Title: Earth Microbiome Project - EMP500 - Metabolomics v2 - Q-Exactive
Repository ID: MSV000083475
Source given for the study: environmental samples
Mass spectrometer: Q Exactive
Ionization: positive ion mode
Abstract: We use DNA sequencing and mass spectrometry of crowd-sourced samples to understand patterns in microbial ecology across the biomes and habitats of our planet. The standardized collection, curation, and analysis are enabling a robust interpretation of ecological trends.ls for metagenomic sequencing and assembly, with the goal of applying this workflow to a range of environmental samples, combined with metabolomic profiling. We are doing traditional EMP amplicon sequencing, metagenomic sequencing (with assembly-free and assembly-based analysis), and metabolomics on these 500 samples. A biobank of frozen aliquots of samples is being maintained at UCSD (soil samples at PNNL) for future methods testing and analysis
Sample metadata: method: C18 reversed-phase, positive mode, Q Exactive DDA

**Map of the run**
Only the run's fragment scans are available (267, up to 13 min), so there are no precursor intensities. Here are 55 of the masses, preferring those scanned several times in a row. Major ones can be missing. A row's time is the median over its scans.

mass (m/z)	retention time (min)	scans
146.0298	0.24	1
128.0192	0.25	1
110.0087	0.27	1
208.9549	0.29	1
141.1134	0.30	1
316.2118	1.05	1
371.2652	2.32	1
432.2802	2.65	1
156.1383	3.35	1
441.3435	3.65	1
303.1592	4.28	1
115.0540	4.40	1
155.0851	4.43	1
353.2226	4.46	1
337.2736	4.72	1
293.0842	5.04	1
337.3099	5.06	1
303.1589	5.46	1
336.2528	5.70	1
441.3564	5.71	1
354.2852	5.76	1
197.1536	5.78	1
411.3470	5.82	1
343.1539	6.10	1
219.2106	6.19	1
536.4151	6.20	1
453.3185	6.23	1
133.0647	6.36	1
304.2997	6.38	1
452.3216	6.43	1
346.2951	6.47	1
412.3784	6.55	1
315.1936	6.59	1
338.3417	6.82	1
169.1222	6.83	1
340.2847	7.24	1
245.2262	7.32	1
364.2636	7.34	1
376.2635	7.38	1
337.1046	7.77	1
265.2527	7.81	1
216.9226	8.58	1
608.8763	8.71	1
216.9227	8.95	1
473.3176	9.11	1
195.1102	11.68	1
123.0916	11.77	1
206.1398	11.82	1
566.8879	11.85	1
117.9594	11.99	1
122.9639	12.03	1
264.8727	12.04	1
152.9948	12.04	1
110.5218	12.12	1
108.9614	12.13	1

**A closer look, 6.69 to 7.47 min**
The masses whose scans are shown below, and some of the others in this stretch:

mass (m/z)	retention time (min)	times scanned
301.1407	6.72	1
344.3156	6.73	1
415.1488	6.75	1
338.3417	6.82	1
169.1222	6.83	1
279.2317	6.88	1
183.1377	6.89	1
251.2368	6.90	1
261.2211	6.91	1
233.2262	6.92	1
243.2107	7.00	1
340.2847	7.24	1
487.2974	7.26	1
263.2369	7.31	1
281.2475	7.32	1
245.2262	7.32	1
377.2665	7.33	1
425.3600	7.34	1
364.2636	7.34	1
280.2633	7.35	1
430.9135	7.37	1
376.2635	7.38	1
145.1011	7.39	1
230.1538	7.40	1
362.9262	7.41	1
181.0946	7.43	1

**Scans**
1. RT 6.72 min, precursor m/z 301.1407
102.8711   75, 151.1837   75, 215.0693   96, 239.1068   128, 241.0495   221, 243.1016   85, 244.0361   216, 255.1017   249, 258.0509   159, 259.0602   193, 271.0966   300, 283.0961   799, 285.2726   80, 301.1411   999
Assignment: Composition C16H22NaO4+; not identified further. This scan alone may not settle the call.

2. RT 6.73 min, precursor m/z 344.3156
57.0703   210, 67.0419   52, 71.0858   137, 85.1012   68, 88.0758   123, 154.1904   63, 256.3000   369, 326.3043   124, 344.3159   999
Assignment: C20H42NO3+; most likely C20H41NO3 as [M+H]+. No structure assigned. Confidence 0.85.
Peaks: 57.0703 C4H9+; 71.0858 C5H11+; 85.1012 C6H13+; 88.0758 C4H10NO+; 256.3000 C17H38N+ loss of C3H4O3; 326.3043 C20H40NO2+ loss of H2O; 344.3159 C20H42NO3+ precursor

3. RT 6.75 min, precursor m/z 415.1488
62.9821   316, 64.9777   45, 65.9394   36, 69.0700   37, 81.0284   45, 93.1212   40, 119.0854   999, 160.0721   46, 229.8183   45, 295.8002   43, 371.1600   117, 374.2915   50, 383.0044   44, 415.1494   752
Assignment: Losses from the precursor: CO2 to 371.1600. Low-mass fragments fit 119.0854 C9H11+.

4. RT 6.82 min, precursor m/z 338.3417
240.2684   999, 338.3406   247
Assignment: Composition C22H44NO+; not identified further. Confidence 0.98.
Peaks: 240.2684 C16H34N+ loss of C6H10O; 338.3406 C22H44NO+ precursor

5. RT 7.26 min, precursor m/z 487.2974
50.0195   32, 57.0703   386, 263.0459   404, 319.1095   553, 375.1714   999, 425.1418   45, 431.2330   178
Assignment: [M+H]+ of C29H43O4P; best candidate, uncertain: CC(C)(C)c1cc2c(c(C(C)(C)C)c1)OP(=O)(O)Oc1c(cc(C(C)(C)C)cc1C(C)(C)C)C2. Confidence 0.53.
Peaks: 57.0703 C4H9+; 263.0459 C13H12O4P+; 319.1095 C17H20O4P+ loss of C12H24; 375.1714 C21H28O4P+ loss of C8H16; 431.2330 C25H36O4P+ loss of C4H8
Chance of each structure for C29H43O4P [M+H]+: CC(C)(C)c1cc2c(c(C(C)(C)C)c1)OP(=O)(O)Oc1c(cc(C(C)(C)C)cc1C(C)(C)C)C2: 0.53; CC(C)(C)c1ccc2c(C(C)(C)C)c1Cc1c(C(C)(C)C)ccc(c1C(C)(C)C)OP(=O)(O)O2: 0.04; COP1(=O)Oc2c(cc(C(C)(C)C)cc2C(C)(C)C)-c2cc(C(C)(C)C)cc(C(C)(C)C)c2O1: 0.04; CC(C)(C)c1cc2c(c(C(C)(C)C)c1)Cc1c(cc(C(C)(C)C)cc1C(C)(C)C)OP(=O)(O)O2: 0.04; not listed: 0.35

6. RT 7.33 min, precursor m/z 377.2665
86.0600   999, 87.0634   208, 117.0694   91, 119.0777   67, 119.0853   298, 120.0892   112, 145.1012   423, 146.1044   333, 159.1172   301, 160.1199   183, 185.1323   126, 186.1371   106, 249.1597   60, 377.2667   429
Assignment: Tentative composition C21H38NaO4+. Another ion of the same compound would help confirm this.

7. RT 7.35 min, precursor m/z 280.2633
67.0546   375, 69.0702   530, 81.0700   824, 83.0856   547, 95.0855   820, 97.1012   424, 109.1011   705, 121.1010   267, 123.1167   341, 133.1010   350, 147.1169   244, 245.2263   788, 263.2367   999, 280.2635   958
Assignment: Composition C18H34NO+; not identified further. Confidence 1.00. Class: Fatty Acyls.
Peaks: 67.0546 C5H7+; 69.0702 C5H9+; 81.0700 C6H9+ loss of C12H25NO; 83.0856 C6H11+ loss of C12H23NO; 95.0855 C7H11+ loss of C11H23NO; 97.1012 C7H13+ loss of C11H21NO; 109.1011 C8H13+ loss of C10H21NO; 121.1010 C9H13+ loss of C9H21NO; 123.1167 C9H15+ loss of C9H19NO; 133.1010 C10H13+; 147.1169 C11H15+; 245.2263 C18H29+ loss of H2O + NH3; 263.2367 C18H31O+ loss of NH3; 280.2635 C18H34NO+ precursor

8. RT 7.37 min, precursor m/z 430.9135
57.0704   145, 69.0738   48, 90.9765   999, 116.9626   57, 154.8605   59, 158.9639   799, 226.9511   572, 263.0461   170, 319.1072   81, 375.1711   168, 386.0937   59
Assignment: Likely salt cluster ion. Confidence 0.84.

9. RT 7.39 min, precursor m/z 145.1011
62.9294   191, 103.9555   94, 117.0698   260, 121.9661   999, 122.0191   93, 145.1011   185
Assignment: Composition C11H13+; not identified further. This scan alone may not settle the call. Much of the strong signal is not assigned to this ion.

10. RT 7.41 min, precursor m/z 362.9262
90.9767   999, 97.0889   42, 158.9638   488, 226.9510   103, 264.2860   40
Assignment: Likely salt cluster ion. Confidence 0.94.

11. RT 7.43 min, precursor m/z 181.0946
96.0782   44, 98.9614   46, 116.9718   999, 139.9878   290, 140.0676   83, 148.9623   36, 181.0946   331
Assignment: Tentative composition C7H14N2NaO2+. Much of the strong signal is not assigned to this ion.

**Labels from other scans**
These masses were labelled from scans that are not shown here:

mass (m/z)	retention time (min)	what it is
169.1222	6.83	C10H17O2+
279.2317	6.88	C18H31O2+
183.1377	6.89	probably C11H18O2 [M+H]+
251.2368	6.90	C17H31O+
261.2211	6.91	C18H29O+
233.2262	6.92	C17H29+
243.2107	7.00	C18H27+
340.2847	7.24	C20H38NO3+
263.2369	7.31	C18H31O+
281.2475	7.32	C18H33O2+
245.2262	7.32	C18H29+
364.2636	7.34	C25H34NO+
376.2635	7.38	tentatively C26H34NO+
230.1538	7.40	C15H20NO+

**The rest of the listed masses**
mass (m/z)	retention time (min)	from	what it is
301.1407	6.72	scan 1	probably C16H22NaO4+
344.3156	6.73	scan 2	probably C20H41NO3 [M+H]+
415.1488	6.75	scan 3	unlabelled
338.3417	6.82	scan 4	C22H44NO+
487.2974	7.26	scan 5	tentatively CC(C)(C)c1cc2c(c(C(C)(C)C)c1)OP(=O)(O)Oc1c(cc(C(C)(C)C)cc1C(C)(C)C)C2, C29H43O4P [M+H]+, usually a lab contaminant
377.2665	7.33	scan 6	tentatively C21H38NaO4+
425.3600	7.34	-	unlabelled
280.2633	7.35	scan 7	C18H34NO+
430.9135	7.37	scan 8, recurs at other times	probably a salt cluster ion (perhaps background, or a peak's tail)
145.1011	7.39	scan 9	probably C11H13+ (the spectrum may be mixed)
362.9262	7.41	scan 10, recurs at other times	probably a salt cluster ion (perhaps background, or a peak's tail)
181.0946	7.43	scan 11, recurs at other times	tentatively C7H14N2NaO2+ (the spectrum may be mixed) (perhaps background, or a peak's tail)